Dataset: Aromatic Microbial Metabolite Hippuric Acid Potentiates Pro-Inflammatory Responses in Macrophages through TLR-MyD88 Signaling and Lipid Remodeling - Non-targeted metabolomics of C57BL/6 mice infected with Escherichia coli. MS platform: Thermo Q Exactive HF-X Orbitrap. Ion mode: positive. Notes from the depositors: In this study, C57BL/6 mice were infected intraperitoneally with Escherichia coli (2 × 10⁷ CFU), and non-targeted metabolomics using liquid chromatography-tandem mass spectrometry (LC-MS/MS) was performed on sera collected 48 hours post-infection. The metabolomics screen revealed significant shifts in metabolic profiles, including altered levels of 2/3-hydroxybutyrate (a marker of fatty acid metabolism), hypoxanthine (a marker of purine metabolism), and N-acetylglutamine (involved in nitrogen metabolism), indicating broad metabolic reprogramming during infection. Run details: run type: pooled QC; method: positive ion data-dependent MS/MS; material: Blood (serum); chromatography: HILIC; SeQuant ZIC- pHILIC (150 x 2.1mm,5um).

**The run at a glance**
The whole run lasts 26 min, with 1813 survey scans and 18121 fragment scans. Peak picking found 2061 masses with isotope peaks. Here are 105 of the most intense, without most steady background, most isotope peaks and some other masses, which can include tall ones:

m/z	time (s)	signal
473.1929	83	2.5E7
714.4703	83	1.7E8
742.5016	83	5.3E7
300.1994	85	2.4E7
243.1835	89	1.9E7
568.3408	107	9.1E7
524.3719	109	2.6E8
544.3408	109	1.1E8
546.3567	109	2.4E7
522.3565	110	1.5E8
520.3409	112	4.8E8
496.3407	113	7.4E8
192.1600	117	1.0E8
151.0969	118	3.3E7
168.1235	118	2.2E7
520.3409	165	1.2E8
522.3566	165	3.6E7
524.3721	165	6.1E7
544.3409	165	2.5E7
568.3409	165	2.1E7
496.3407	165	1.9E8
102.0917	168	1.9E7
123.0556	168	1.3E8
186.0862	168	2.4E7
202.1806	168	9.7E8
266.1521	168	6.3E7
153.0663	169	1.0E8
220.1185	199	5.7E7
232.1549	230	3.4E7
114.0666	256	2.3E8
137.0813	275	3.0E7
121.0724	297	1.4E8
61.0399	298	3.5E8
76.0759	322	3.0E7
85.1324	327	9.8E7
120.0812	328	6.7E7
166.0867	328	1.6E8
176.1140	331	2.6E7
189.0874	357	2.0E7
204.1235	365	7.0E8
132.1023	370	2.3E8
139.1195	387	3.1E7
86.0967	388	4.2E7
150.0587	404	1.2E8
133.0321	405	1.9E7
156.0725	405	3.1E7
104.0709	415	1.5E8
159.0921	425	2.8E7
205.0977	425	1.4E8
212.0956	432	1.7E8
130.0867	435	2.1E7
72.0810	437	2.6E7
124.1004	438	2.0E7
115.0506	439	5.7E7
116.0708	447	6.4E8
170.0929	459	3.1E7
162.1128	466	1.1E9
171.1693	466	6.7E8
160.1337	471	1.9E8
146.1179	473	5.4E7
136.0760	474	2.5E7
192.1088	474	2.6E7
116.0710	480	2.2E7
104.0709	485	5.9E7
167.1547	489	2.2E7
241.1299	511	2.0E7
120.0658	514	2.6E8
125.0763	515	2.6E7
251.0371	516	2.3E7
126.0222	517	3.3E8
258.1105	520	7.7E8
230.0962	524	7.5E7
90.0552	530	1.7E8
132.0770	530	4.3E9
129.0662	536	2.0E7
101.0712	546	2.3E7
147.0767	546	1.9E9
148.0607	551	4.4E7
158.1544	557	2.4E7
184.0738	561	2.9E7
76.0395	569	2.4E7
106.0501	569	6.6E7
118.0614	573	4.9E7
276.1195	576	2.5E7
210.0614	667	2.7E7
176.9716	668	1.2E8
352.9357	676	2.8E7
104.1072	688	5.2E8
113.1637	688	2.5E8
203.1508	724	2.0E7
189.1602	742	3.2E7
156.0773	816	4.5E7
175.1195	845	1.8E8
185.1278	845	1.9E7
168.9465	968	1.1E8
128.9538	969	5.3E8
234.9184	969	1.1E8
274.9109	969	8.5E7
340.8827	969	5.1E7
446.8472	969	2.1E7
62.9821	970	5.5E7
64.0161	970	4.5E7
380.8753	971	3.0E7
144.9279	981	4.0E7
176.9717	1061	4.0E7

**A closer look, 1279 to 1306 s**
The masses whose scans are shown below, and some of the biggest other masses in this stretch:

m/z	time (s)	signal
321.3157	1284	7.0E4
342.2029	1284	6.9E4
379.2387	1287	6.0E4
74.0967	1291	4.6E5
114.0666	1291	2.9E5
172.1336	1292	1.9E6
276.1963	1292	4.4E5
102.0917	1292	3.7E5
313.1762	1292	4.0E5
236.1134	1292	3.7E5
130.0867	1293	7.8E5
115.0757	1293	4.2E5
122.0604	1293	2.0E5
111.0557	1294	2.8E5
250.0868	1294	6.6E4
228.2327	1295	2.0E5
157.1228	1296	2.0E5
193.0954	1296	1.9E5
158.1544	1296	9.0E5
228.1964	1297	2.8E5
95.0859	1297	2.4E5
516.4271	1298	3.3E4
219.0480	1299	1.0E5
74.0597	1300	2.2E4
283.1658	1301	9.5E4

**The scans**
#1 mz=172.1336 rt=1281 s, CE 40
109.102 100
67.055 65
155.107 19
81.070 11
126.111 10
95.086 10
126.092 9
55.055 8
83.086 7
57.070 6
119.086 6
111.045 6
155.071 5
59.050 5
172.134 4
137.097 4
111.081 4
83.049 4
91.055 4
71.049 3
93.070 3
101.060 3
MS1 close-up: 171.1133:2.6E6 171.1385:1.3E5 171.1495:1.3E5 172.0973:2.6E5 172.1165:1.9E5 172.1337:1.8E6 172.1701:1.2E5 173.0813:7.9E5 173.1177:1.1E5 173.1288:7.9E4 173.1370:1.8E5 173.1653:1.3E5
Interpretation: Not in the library, but it fragments like FA 9:2 offset by +17.0265 = +H3N. That gives C9H18NO2+. Reads as ammonia added, most simply the ammonium adduct of the same compound. The scaffold is a hypothesis.
Peak formulas, by exact mass: 55.055 C4H7+; 57.070 C4H9+; 59.050 C3H7O+; 67.055 C5H7+; 71.049 C4H7O+; 81.070 C6H9+; 83.086 C6H11+; 91.055 C7H7+; 93.070 C7H9+; 95.086 C7H11+; 109.102 C8H13+; 111.081 C7H11O+; 119.086 C9H11+; 126.092 C7H12NO+; 137.097 C9H13O+; 155.107 C9H15O2+; 172.134 C9H18NO2+ (precursor)

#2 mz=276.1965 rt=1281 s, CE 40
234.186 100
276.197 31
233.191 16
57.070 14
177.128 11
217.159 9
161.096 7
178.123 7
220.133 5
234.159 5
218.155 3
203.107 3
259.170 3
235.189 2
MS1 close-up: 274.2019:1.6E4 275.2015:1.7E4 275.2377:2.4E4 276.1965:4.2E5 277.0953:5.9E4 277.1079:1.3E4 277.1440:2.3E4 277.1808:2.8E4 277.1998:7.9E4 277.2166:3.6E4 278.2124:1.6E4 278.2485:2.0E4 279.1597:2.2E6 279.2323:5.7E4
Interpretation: The ion is C17H26NO2+. Confidence 0.93.
Peak formulas, by exact mass: 57.070 C4H9+; 161.096 C11H13O+; 177.128 C12H17O+; 178.123 C11H16NO+; 217.159 C15H21O+; 220.133 C13H18NO2+; 233.191 C16H25O+; 234.186 C15H24NO+; 276.197 C17H26NO2+ (precursor)

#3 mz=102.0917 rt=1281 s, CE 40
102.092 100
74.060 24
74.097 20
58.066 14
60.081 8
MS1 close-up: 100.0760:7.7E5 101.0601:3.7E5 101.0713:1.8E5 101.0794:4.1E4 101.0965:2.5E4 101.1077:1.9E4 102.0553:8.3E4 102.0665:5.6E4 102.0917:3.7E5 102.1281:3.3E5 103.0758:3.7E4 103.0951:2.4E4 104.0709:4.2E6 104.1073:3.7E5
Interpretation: The ion is C5H12NO+. Confidence 1.00. Class: Carboxylic acids and derivatives.
Peak formulas, by exact mass: 58.066 C3H8N+; 60.081 C3H10N+; 74.060 C3H8NO+; 74.097 C4H12N+; 102.092 C5H12NO+ (precursor)

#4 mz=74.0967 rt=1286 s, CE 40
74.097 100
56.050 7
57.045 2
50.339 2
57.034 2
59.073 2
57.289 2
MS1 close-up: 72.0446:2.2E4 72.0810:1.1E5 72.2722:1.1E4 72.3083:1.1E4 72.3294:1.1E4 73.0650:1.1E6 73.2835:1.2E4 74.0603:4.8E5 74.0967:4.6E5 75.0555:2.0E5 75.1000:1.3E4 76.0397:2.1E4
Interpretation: Likely formula C4H11N ([M+H]+, ion C4H12N+). The spectrum may be mixed.

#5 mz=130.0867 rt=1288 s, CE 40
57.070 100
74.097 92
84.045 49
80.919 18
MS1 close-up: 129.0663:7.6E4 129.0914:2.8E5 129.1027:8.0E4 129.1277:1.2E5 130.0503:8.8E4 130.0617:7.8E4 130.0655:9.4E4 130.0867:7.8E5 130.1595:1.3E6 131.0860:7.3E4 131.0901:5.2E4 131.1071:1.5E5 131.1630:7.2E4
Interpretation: Likely formula C6H11NO2 ([M+H]+, ion C6H12NO2+). Confidence 0.95.
Peak formulas, by exact mass: 57.070 C4H9+; 74.097 C4H12N+; 84.045 C4H6NO+
Structure candidates for C6H11NO2 [M+H]+, most likely first: 38% Pipecolic acid, O=C(O)C1CCCCN1; 4% N-(2-methylpropyl)-2-oxoacetamide, CC(C)CNC(=O)C=O; 58% other

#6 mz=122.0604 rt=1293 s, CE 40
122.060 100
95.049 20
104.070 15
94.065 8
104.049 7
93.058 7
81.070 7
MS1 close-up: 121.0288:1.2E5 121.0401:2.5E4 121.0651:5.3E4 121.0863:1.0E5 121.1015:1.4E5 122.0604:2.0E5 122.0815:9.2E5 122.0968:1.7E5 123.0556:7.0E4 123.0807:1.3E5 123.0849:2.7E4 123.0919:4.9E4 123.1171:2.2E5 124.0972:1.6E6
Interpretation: [M+H]+ of C7H7NO; best candidate, uncertain: Formanilide, O=CNc1ccccc1. Confidence 0.61. The spectrum may be mixed.
Peak formulas, by exact mass: 93.058 C6H7N+•; 94.065 C6H8N+; 95.049 C6H7O+; 104.049 C7H6N+; 122.060 C7H8NO+ (precursor)
Structure candidates for C7H7NO [M+H]+, most likely first: 61% Formanilide, O=CNc1ccccc1; 4% 4-Aminobenzaldehyde, Nc1ccc(C=O)cc1; 4% Benzaldehyde oxime, ON=Cc1ccccc1; 31% other

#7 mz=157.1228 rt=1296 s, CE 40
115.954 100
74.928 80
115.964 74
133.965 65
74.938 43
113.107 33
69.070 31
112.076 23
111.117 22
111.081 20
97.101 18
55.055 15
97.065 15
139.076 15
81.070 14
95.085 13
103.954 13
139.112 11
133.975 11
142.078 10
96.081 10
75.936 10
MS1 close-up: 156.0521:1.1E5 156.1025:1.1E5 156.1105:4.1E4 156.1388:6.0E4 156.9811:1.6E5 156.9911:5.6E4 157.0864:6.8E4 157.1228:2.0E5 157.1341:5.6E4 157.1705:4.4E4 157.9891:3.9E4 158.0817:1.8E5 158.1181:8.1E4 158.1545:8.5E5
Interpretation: Likely formula C9H16O2 ([M+H]+, ion C9H17O2+). Much of the strong signal is not assigned to this ion. The spectrum may be mixed.

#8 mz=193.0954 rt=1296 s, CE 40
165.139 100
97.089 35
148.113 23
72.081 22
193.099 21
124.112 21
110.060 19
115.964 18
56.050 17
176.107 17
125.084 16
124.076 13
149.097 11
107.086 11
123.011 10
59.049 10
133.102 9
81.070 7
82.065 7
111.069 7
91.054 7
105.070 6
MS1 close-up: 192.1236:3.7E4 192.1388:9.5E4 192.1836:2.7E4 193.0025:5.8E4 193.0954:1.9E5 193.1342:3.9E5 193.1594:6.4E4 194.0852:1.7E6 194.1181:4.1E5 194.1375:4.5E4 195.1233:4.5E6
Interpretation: Ion formula probably C8H14N2NaO2+. Another ion of the same compound would help confirm this. The spectrum may be mixed.

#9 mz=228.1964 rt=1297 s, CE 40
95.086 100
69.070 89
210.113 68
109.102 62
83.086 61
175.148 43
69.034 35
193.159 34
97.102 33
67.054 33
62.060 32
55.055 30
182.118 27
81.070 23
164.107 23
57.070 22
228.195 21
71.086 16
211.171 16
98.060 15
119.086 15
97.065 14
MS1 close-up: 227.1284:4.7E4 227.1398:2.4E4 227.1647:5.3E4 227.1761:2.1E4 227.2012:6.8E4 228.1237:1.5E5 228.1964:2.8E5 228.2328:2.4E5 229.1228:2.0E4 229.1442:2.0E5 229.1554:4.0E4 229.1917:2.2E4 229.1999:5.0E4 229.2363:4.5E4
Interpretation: Likely formula C13H25NO2 ([M+H]+, ion C13H26NO2+). Confidence 0.84. The spectrum may be mixed.
Peak formulas, by exact mass: 55.055 C4H7+; 57.070 C4H9+; 62.060 C2H8NO+; 67.054 C5H7+; 69.034 C4H5O+; 69.070 C5H9+; 71.086 C5H11+; 81.070 C6H9+; 83.086 C6H11+; 95.086 C7H11+; 97.065 C6H9O+; 97.102 C7H13+; 98.060 C5H8NO+; 109.102 C8H13+; 119.086 C9H11+; 175.148 C13H19+; 193.159 C13H21O+; 211.171 C13H23O2+; 228.195 C13H26NO2+ (precursor)

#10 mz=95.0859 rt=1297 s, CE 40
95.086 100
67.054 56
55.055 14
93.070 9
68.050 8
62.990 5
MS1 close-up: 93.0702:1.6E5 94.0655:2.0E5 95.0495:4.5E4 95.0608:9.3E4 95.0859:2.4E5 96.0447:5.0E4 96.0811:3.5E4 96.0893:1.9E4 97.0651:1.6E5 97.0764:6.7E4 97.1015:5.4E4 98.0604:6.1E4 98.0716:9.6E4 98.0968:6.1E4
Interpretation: The ion is C7H11+. Possibly formed in the source. Confidence 0.99.
Peak formulas, by exact mass: 55.055 C4H7+; 67.054 C5H7+; 95.086 C7H11+ (precursor)

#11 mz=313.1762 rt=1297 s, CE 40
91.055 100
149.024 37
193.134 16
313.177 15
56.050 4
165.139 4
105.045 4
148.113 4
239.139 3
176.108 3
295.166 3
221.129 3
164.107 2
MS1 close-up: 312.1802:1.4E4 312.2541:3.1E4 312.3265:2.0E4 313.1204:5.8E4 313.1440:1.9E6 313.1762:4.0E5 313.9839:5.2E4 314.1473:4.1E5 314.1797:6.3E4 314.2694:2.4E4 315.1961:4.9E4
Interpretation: Tentative formulas, best first: C15H25N2O5+ 0.96. The first would be C15H24N2O5 as [M+H]+. Under C15H25N2O5+: peaks explained: 193.134 C11H17N2O+, 165.139 C10H17N2+, 149.024 C8H5O3+, 91.055 C7H7+, 56.050 C3H6N+. The spectrum may be mixed.

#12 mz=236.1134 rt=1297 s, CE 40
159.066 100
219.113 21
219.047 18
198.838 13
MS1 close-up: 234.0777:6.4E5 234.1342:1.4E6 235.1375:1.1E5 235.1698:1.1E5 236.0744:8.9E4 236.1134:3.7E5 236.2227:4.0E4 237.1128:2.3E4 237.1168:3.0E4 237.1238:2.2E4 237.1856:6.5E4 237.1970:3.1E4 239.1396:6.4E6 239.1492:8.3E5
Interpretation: Tentatively triacetin, CC(=O)OCC(COC(C)=O)OC(C)=O or a related isomer (C9H14O6, [M+NH4]+). Confidence 0.52.
Peak formulas, by exact mass: 159.066 C7H11O4+
Structure candidates for C9H14O6 [M+NH4]+, most likely first: 41% triacetin, CC(=O)OCC(COC(C)=O)OC(C)=O; 59% other

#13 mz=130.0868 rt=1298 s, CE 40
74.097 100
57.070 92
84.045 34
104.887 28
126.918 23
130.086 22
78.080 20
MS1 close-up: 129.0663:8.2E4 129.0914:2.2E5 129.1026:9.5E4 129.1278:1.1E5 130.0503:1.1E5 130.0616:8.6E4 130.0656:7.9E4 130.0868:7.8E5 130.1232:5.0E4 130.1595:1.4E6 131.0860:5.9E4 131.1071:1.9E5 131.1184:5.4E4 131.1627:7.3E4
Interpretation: Likely formula C6H11NO2 ([M+H]+, ion C6H12NO2+). Confidence 0.92.
Peak formulas, by exact mass: 57.070 C4H9+; 74.097 C4H12N+; 84.045 C4H6NO+; 130.086 C6H12NO2+ (precursor)
Structure candidates for C6H11NO2 [M+H]+, most likely first: 37% Pipecolic acid, O=C(O)C1CCCCN1; 4% N-(2-methylpropyl)-2-oxoacetamide, CC(C)CNC(=O)C=O; 59% other

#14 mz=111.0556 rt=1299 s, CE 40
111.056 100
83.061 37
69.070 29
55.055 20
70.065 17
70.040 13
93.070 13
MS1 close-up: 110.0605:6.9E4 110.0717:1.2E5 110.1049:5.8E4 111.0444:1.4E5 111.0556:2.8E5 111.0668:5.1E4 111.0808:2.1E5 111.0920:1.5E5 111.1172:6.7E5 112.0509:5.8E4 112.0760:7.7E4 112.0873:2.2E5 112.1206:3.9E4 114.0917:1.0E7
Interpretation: Likely formula C5H6N2O ([M+H]+, ion C5H7N2O+). The spectrum may be mixed.

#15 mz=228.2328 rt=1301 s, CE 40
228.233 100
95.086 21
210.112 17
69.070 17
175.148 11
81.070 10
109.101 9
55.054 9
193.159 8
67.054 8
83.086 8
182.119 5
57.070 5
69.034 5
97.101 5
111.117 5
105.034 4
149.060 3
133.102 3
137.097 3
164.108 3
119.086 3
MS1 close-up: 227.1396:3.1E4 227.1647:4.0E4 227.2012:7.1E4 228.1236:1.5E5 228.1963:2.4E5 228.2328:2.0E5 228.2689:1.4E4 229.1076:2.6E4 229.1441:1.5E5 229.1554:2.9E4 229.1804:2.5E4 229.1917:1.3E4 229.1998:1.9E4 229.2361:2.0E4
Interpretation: The ion is C14H30NO+. Confidence 0.97.
Peak formulas, by exact mass: 55.054 C4H7+; 57.070 C4H9+; 67.054 C5H7+; 69.034 C4H5O+; 69.070 C5H9+; 81.070 C6H9+; 83.086 C6H11+; 95.086 C7H11+; 97.101 C7H13+; 109.101 C8H13+; 111.117 C8H15+; 228.233 C14H30NO+ (precursor)

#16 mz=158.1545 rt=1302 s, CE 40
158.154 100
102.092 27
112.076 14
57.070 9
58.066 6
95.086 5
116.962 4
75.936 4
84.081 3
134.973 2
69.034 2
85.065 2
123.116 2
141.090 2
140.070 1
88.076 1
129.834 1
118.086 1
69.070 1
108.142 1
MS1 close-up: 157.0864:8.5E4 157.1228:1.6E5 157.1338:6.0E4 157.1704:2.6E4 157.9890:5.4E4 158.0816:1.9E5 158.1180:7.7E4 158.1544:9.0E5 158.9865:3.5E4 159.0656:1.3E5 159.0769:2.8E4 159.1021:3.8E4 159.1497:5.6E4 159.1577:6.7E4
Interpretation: Ion formula probably C9H20NO+. Confidence 0.90.
Peak formulas, by exact mass: 57.070 C4H9+; 58.066 C3H8N+; 69.034 C4H5O+; 84.081 C5H10N+; 85.065 C5H9O+; 88.076 C4H10NO+; 95.086 C7H11+; 102.092 C5H12NO+; 123.116 C9H15+; 158.154 C9H20NO+ (precursor)

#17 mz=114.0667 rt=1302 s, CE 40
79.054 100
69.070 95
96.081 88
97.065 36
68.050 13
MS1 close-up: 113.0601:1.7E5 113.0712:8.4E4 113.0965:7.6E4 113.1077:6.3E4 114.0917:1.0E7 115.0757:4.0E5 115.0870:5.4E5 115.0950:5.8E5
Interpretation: Ion formula probably C4H8N3O+. The spectrum may be mixed.

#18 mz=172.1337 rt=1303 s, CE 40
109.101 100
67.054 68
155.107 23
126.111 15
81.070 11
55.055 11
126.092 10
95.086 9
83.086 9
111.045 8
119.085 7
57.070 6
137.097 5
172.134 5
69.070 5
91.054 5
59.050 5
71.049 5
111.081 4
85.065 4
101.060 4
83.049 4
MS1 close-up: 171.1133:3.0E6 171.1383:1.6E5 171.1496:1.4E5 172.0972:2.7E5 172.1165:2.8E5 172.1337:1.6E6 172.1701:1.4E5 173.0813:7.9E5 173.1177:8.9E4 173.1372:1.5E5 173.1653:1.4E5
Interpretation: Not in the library, but it fragments like FA 9:2 offset by +17.0265 = +H3N. Ion formula C9H18NO2+. Probably ammonia added, most simply the ammonium adduct of the same compound; the site is not known. Treat the relationship as a lead only.
Peak formulas, by exact mass: 55.055 C4H7+; 57.070 C4H9+; 59.050 C3H7O+; 67.054 C5H7+; 69.070 C5H9+; 71.049 C4H7O+; 81.070 C6H9+; 83.086 C6H11+; 85.065 C5H9O+; 91.054 C7H7+; 95.086 C7H11+; 109.101 C8H13+; 111.081 C7H11O+; 119.085 C9H11+; 126.092 C7H12NO+; 137.097 C9H13O+; 155.107 C9H15O2+; 172.134 C9H18NO2+ (precursor)

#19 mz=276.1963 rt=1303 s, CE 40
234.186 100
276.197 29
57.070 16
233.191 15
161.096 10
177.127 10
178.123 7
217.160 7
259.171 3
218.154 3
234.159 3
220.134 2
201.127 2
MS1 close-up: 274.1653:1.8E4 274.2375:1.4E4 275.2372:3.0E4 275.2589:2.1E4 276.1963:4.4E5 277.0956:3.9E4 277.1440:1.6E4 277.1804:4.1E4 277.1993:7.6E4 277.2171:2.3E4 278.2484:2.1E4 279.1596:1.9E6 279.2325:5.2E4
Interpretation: The ion is C17H26NO2+. Confidence 0.93.
Peak formulas, by exact mass: 57.070 C4H9+; 161.096 C11H13O+; 177.127 C12H17O+; 178.123 C11H16NO+; 217.160 C15H21O+; 233.191 C16H25O+; 234.186 C15H24NO+; 276.197 C17H26NO2+ (precursor)
Structure candidates for C17H25NO2 [M+H]+, most likely first: 10% CC(C)(C)c1cc(C2CC(=O)N2)cc(C(C)(C)C)c1O (in silico); 3% 3-(3,5-ditert-butyl-2-hydroxyphenyl)prop-2-enamide, CC(C)(C)c1cc(C=CC(N)=O)c(O)c(C(C)(C)C)c1; 87% other

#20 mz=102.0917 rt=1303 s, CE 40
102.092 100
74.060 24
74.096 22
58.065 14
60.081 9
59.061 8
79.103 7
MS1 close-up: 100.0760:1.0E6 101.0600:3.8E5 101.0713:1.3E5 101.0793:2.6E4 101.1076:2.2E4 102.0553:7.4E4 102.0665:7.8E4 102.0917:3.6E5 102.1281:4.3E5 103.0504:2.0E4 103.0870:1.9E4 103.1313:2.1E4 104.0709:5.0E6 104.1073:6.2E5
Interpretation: The ion is C5H12NO+. Confidence 1.00.
Peak formulas, by exact mass: 58.065 C3H8N+; 60.081 C3H10N+; 74.060 C3H8NO+; 74.096 C4H12N+; 102.092 C5H12NO+ (precursor)

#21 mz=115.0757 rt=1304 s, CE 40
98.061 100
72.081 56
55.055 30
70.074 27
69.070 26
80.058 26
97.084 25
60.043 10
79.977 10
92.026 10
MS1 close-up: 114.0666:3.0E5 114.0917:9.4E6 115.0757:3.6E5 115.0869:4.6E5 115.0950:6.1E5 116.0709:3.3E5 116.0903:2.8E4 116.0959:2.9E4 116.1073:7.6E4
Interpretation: Likely formula C6H10O2 ([M+H]+, ion C6H11O2+). The spectrum may be mixed.

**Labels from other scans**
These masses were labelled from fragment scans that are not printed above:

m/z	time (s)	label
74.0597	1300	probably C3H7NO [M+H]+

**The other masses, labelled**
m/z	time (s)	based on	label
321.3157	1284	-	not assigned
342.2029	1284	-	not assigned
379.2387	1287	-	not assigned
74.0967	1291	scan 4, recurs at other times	probably C4H11N [M+H]+ (the spectrum may be mixed) (perhaps background, or a peak's tail)
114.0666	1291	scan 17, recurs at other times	tentatively C4H8N3O+ (the spectrum may be mixed) (perhaps background, or a peak's tail)
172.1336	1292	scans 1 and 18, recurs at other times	C9H18NO2+ (perhaps background, or a peak's tail)
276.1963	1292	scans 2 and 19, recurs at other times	C17H26NO2+ (perhaps background, or a peak's tail)
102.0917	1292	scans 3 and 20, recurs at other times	C5H12NO+ (perhaps background, or a peak's tail)
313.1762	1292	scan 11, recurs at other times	not assigned (perhaps background, or a peak's tail)
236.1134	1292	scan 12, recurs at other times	tentatively triacetin or an isomer, C9H14O6 [M+NH4]+ (perhaps background, or a peak's tail)
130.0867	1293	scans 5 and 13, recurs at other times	probably C6H11NO2 [M+H]+ (perhaps background, or a peak's tail)
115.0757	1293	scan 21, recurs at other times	probably C6H10O2 [M+H]+ (the spectrum may be mixed) (perhaps background, or a peak's tail)
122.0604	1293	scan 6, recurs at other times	tentatively Formanilide, C7H7NO [M+H]+ (the spectrum may be mixed) (perhaps background, or a peak's tail)
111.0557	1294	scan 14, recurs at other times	probably C5H6N2O [M+H]+ (the spectrum may be mixed) (perhaps background, or a peak's tail)
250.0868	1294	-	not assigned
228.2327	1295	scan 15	C14H30NO+
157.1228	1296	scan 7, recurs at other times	probably C9H16O2 [M+H]+ (the spectrum may be mixed) (perhaps background, or a peak's tail)
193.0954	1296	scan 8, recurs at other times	tentatively C8H14N2NaO2+ (the spectrum may be mixed) (perhaps background, or a peak's tail)
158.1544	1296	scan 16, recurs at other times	tentatively C9H20NO+ (perhaps background, or a peak's tail)
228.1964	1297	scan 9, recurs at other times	probably C13H25NO2 [M+H]+ (the spectrum may be mixed) (perhaps background, or a peak's tail)
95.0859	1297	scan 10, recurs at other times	C7H11+ (perhaps background, or a peak's tail)
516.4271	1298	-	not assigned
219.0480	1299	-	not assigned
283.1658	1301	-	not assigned